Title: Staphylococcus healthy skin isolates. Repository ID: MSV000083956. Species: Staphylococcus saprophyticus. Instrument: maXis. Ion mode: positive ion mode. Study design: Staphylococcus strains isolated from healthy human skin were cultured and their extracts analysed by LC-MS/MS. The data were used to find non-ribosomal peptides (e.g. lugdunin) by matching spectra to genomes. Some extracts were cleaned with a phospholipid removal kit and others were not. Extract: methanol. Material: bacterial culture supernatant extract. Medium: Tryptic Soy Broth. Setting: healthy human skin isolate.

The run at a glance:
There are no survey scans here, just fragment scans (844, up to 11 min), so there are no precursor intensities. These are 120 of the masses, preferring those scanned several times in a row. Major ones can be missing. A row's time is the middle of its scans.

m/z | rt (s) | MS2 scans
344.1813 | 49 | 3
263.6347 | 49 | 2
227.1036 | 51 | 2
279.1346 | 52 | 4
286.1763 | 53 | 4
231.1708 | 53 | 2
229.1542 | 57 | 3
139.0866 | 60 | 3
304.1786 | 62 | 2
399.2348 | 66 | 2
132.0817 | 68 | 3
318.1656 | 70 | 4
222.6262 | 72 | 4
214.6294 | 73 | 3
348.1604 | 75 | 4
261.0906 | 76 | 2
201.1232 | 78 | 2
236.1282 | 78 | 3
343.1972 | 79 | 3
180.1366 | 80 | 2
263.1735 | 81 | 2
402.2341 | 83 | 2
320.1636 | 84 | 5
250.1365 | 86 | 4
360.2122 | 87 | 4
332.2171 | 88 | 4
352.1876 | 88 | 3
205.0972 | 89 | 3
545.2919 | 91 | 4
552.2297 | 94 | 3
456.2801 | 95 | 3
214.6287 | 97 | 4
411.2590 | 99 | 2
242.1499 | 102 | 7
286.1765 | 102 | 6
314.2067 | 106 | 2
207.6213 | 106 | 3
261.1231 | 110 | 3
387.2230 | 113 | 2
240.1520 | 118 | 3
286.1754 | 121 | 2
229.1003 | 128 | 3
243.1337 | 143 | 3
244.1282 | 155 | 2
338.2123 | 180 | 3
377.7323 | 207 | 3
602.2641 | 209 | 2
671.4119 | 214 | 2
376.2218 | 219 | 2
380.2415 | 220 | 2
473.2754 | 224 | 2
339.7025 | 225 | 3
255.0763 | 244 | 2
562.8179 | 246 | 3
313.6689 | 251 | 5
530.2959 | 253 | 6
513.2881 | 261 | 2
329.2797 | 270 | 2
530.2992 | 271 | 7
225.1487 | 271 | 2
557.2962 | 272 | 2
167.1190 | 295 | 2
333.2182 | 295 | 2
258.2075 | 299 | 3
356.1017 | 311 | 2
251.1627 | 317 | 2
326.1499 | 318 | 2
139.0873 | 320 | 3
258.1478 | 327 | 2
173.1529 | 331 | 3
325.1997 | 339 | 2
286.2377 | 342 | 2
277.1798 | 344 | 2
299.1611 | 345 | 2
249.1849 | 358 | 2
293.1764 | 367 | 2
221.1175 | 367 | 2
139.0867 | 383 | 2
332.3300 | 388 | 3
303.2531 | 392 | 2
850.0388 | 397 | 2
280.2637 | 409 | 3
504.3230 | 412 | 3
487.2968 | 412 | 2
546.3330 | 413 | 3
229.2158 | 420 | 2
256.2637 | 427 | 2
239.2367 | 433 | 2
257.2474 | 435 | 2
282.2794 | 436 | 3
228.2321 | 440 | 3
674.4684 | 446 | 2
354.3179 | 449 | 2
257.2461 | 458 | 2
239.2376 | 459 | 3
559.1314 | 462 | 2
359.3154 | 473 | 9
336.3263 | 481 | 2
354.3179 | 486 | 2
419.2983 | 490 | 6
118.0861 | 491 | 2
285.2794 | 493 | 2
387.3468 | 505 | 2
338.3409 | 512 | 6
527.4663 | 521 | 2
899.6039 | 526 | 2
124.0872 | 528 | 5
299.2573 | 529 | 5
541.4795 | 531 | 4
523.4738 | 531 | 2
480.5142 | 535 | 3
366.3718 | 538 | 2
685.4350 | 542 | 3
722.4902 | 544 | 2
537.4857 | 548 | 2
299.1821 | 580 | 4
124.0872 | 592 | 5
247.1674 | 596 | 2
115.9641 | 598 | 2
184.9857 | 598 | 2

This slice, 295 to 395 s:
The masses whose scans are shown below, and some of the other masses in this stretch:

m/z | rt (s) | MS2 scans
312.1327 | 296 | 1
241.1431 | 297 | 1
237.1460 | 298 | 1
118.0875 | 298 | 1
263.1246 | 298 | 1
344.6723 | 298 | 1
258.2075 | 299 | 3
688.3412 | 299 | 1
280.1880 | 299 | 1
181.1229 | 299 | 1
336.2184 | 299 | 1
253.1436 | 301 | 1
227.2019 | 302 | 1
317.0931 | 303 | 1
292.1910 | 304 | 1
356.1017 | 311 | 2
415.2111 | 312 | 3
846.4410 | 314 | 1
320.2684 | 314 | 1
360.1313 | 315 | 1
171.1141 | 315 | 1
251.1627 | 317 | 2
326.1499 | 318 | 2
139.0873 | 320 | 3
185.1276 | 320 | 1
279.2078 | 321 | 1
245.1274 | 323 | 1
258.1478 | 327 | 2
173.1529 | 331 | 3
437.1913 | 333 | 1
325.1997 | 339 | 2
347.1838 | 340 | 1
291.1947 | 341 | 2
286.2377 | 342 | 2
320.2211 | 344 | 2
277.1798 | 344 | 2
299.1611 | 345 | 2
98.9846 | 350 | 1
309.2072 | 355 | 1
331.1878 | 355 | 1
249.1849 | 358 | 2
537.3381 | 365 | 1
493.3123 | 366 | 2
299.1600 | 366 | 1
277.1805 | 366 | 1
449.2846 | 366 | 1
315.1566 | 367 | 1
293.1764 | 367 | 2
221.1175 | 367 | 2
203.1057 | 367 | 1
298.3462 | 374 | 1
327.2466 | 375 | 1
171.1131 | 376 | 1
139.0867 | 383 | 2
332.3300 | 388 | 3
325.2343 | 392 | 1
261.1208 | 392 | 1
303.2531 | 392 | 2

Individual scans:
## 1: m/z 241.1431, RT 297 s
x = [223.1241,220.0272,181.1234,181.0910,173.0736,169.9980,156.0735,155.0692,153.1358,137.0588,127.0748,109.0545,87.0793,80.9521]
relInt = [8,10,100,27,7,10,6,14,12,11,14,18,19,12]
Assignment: Mass differences fit C2H4O2 to 181.1234. Best ion formula, uncertain: C13H21O4+. This ion alone may not settle the call.

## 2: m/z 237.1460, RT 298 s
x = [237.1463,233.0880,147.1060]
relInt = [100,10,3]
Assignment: Best ion formula, uncertain: C14H21O3+. A better scan would help confirm this.

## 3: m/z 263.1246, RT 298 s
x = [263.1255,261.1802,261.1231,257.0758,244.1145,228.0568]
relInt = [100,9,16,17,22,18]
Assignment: Ion formula C13H20NaO4+; adduct and structure open. This ion alone may not settle the call.

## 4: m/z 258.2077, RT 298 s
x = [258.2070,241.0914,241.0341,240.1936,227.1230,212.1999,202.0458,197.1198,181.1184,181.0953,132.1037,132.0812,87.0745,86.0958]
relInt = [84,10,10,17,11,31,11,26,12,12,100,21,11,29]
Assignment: Fragments: 212.1999 C13H26NO+, 132.0812 C9H10N+, 86.0958 C5H12N+. Ion C14H28NO3+, likely [M+H]+ of C14H27NO3; structure open.

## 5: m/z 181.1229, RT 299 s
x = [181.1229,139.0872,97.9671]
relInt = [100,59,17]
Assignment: Best ion formula, uncertain: C11H17O2+. A better scan would help confirm this.

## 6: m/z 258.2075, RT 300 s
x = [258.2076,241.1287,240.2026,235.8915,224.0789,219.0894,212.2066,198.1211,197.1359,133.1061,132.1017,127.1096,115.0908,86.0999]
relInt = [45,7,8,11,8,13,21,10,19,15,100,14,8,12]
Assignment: Ion C14H28NO3+, likely [M+H]+ of C14H27NO3; structure open.

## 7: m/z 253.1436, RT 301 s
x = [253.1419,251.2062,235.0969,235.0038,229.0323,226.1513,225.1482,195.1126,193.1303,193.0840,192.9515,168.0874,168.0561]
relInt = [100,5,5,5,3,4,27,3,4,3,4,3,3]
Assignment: Mass differences fit CO to 225.1482. Ion formula C14H21O4+; adduct and structure open. A better scan would help confirm this.

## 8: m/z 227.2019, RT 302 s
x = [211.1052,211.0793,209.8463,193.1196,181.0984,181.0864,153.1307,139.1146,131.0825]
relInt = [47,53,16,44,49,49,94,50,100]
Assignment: Best ion formula, uncertain: C14H27O2+. A better scan would help confirm this.

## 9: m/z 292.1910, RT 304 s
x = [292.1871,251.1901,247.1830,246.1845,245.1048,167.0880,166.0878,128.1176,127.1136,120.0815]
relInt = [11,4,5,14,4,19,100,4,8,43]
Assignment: Mass differences fit CH2O2 to 246.1845. Ion C17H26NO3+, likely [M+H]+ of C17H25NO3; structure open. Likely class: Carboxylic acids and derivatives. A better scan would help confirm this.
Possible structures for C17H25NO3 [M+H]+ (probability): Phe-C8:0, CCCCCCCC(=O)NC(Cc1ccccc1)C(=O)O, p=17%; not listed, p=83%

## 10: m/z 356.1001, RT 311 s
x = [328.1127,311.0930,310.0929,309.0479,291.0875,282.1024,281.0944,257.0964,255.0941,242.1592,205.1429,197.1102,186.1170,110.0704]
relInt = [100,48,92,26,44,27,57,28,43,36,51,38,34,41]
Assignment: Mass differences fit CH2O2 to 310.0929, C2H2O3 to 282.1024. Best ion formula, uncertain: C21H14N3O3+. A better scan would help confirm this.

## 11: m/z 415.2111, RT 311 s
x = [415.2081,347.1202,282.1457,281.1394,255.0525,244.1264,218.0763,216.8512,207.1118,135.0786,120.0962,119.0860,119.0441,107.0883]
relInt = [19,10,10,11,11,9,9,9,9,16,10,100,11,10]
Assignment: Peaks explained: 281.1394 C15H21O5+, 119.0860 C9H11+. Best ion formula, uncertain: C22H32NaO6+.

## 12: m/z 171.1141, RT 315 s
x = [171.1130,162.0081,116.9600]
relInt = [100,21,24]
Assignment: Best ion formula, uncertain: C8H15N2O2+. A better scan would help confirm this.

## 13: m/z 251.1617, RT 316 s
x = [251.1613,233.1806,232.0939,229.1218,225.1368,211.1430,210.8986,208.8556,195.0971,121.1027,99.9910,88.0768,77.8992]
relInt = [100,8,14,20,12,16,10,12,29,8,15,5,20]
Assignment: Best ion formula, uncertain: C15H23O3+. A better scan would help confirm this. Some main peaks are unassigned, so the spectrum may be mixed.

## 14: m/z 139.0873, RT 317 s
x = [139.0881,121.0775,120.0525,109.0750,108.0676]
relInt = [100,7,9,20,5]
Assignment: Mass differences fit H2O to 121.0775. Ion C7H11N2O+, likely [M+H]+ of C7H10N2O; structure open.
Possible structures for C7H10N2O [M+H]+ (probability): 2-(6-methylpyrazin-2-yl)ethanol, Cc1cncc(CCO)n1, p=12%; not listed, p=88%

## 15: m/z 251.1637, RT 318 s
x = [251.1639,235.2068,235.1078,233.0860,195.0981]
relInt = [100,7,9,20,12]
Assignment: Best ion formula, uncertain: C15H23O3+. A better scan would help confirm this.

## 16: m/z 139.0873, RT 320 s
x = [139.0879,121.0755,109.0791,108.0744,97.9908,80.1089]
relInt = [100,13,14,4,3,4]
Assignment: Ion formula C7H11N2O+; adduct and structure open. A better scan would help confirm this.

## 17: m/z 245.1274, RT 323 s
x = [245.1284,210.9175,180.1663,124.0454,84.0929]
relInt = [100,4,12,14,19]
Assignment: Best ion formula, uncertain: C14H17N2O2+.

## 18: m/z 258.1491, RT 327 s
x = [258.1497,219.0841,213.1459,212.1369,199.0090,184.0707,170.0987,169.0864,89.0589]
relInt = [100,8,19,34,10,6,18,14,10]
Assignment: Best ion formula, uncertain: C16H20NO2+. A better scan would help confirm this.

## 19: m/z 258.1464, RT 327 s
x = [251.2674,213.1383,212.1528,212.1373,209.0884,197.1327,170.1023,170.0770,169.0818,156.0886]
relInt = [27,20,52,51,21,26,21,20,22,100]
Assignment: Best ion formula, uncertain: C16H20NO2+. A better scan would help confirm this.

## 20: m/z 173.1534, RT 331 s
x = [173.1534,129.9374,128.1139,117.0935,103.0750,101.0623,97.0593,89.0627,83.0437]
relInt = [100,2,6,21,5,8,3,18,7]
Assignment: Ion formula C10H21O2+; adduct and structure open. A better scan would help confirm this.

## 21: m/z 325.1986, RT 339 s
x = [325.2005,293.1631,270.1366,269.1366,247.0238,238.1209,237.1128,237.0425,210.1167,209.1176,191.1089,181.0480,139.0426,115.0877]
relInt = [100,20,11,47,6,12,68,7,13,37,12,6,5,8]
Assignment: Mass differences fit C4H8 to 269.1366. Ion C18H29O5+, likely [M+H]+ of C18H28O5; structure open. A better scan would help confirm this.

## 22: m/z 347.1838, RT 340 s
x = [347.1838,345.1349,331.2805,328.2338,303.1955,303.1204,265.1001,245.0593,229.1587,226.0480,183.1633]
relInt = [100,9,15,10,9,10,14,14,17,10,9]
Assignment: Appears at about the same time as scan 21, and together they fit one molecule, C18H28O5, as [M+H]+ there and [M+Na]+ here. So this ion is probably C18H28NaO5+.

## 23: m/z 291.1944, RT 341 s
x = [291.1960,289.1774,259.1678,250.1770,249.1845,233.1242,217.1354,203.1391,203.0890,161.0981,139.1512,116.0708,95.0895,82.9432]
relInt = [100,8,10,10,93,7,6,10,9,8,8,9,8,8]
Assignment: Mass differences fit CH4O to 259.1678, C2H2O to 249.1845. Ion C18H27O3+, likely [M+H]+ of C18H26O3; structure open. A better scan would help confirm this.
Possible structures for C18H26O3 [M+H]+ (probability): Octinoxate, CCCCC(CC)COC(=O)C=Cc1ccc(OC)cc1, p=11%; not listed, p=89%

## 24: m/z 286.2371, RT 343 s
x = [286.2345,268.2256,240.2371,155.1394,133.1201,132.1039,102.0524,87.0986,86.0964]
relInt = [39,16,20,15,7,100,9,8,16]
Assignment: Mass differences fit H2O to 268.2256. Ion formula C16H32NO3+; adduct and structure open. A better scan would help confirm this. Some main peaks are unassigned, so the spectrum may be mixed.

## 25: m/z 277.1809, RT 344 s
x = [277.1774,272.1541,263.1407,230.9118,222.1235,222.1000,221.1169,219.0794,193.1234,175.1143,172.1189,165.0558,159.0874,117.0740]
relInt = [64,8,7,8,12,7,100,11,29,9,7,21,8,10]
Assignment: Mass differences fit C4H8 to 221.1169. Best ion formula, uncertain: C17H25O3+. A better scan would help confirm this.

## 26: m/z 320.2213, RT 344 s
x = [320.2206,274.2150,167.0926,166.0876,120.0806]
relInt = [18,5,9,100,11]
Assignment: Peaks explained: 166.0876 C9H12NO2+, 120.0806 C8H10N+. [M+H]+ of C19H29NO3, probably Phe-C10:0, CCCCCCCCCC(=O)NC(Cc1ccccc1)C(=O)O. Likely class: Carboxylic acids and derivatives.
Possible structures for C19H29NO3 [M+H]+ (probability): Phe-C10:0, CCCCCCCCCC(=O)NC(Cc1ccccc1)C(=O)O, p=74%; not listed, p=26%

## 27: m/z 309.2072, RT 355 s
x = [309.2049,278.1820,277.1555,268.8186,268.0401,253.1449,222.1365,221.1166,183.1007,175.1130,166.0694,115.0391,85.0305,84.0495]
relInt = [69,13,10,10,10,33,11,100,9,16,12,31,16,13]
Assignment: Mass differences fit C4H8 to 253.1449. Best ion formula, uncertain: C18H29O4+. A better scan would help confirm this.

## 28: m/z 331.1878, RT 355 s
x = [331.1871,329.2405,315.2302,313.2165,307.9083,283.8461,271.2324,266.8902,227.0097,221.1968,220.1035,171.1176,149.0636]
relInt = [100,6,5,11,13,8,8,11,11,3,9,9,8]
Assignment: Ion formula C18H28NaO4+; adduct and structure open. This ion alone may not settle the call.

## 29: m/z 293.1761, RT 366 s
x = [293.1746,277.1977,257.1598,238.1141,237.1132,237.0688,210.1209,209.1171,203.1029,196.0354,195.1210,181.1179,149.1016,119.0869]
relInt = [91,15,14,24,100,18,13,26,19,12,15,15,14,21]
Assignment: Mass differences fit C4H8 to 237.1132. Best ion formula, uncertain: C17H25O4+. A better scan would help confirm this.

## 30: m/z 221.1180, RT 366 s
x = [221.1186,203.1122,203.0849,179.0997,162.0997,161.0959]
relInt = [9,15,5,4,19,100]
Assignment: Mass differences fit C2H4O2 to 161.0959. Ion formula C13H17O3+; adduct and structure open. A better scan would help confirm this.

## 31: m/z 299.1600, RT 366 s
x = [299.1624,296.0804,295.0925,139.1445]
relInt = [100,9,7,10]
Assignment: Best ion formula, uncertain: C17H24NaO3+. This ion alone may not settle the call.

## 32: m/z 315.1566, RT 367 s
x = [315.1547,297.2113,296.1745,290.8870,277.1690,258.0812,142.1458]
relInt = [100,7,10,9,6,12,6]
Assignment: Best ion formula, uncertain: C17H24NaO4+. This ion alone may not settle the call.

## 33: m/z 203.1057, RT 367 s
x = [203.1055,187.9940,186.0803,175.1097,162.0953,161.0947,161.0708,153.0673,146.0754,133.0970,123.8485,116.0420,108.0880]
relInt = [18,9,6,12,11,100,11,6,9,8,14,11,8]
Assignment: Mass differences fit CO to 175.1097, C2H2O to 161.0947. [M+H]+ of C13H14O2; a weak lead is CC(=O)c1ccc2c(c1)C=CC(C)(C)O2 or something close to it. A better scan would help confirm this.
Possible structures for C13H14O2 [M+H]+ (probability): CC(=O)c1ccc2c(c1)C=CC(C)(C)O2, p=40%; octadecanoyl-[ACP], C=C(C)C1Cc2cc(C(C)=O)ccc2O1, p=8%; not listed, p=52%

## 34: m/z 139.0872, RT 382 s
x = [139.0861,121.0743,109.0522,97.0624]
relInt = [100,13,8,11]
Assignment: Ion C7H11N2O+, likely [M+H]+ of C7H10N2O; structure open.
Possible structures for C7H10N2O [M+H]+ (probability): 5,6-diaminobicyclo[2.2.1]hepta-2,4-dien-1-ol, NC1=C2C=CC(O)(C2)C1N, p=23%; (5-cyclopropyl-1H-imidazol-2-yl)methanol, OCc1ncc(C2CC2)[nH]1, p=6%; not listed, p=71%

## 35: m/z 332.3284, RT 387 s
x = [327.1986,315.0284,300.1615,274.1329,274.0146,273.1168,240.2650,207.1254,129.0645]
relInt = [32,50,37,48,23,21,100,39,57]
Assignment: Best ion formula, uncertain: C23H42N+.

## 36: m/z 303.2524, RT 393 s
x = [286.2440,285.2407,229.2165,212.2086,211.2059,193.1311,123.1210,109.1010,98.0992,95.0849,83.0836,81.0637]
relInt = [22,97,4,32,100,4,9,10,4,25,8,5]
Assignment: Mass differences fit H2O to 285.2407. Peaks explained: 285.2407 C17H33O3+, 211.2059 C14H27O+, 95.0849 C7H11+. A weak lead: MG 14:0, C17H34O4, [M+H]+.

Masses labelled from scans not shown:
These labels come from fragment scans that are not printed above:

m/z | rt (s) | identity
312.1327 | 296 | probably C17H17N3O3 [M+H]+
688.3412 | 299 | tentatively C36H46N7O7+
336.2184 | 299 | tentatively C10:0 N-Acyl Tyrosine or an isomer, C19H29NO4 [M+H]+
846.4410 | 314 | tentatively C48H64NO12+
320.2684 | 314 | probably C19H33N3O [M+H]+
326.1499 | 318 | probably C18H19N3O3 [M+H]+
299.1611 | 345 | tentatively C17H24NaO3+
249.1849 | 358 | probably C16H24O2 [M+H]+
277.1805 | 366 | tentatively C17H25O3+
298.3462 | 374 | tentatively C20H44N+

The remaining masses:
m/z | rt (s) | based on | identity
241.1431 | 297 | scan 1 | tentatively C13H21O4+
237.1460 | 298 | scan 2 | tentatively C14H21O3+
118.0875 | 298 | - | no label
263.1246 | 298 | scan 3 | probably C13H20NaO4+
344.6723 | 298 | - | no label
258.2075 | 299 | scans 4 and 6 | probably C14H27NO3 [M+H]+
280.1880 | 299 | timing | probably [M+Na]+ of the molecule that gives 258.2075 (C14H27NO3)
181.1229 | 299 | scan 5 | tentatively C11H17O2+
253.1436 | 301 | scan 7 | probably C14H21O4+
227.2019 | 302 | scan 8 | tentatively C14H27O2+
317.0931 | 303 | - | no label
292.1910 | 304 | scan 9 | probably C17H25NO3 [M+H]+
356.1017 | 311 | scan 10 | tentatively C21H14N3O3+
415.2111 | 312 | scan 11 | tentatively C22H32NaO6+
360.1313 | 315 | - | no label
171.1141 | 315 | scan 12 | tentatively C8H15N2O2+
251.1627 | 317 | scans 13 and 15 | tentatively C15H23O3+ (the spectrum may be mixed)
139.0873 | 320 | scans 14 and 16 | probably C7H10N2O [M+H]+
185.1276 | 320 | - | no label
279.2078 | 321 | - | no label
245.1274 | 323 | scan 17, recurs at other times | tentatively C14H17N2O2+ (perhaps background, or a peak's tail)
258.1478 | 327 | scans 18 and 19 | tentatively C16H20NO2+
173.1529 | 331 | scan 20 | probably C10H21O2+
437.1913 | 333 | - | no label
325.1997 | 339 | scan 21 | probably C18H28O5 [M+H]+
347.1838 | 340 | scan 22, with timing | probably [M+Na]+ of the molecule that gives 325.1997 (C18H28O5)
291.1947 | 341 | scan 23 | probably C18H26O3 [M+H]+
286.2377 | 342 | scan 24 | probably C16H32NO3+ (the spectrum may be mixed)
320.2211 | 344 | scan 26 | likely Phe-C10:0, C19H29NO3 [M+H]+
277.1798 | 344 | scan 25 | tentatively C17H25O3+
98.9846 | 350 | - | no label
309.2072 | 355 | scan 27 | tentatively C18H29O4+
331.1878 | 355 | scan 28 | probably C18H28NaO4+
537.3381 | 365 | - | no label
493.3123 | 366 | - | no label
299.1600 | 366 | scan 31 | tentatively C17H24NaO3+
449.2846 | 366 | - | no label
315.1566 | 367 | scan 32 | tentatively C17H24NaO4+
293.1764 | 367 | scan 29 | tentatively C17H25O4+
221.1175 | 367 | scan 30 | probably C13H17O3+
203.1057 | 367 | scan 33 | tentatively CC(=O)c1ccc2c(c1)C=CC(C)(C)O2 or an isomer, C13H14O2 [M+H]+
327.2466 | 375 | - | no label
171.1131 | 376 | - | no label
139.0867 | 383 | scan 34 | probably C7H10N2O [M+H]+
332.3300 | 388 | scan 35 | tentatively C23H42N+
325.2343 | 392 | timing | probably [M+Na]+ of the molecule that gives 303.2531 (tentatively MG 14:0)
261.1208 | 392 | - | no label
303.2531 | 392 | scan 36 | tentatively MG 14:0, C17H34O4 [M+H]+

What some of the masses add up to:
- At 299 s, 2 masses probably come from one molecule, C14H27NO3: 258.2075 [M+H]+ and 280.1880 [M+Na]+.
- At 339 s, 2 masses probably come from one molecule, C18H28O5: 325.1997 [M+H]+ and 347.1838 [M+Na]+.
- At 392 s, 2 masses probably come from one molecule, tentatively MG 14:0 (C17H34O4): 303.2531 [M+H]+ and 325.2343 [M+Na]+.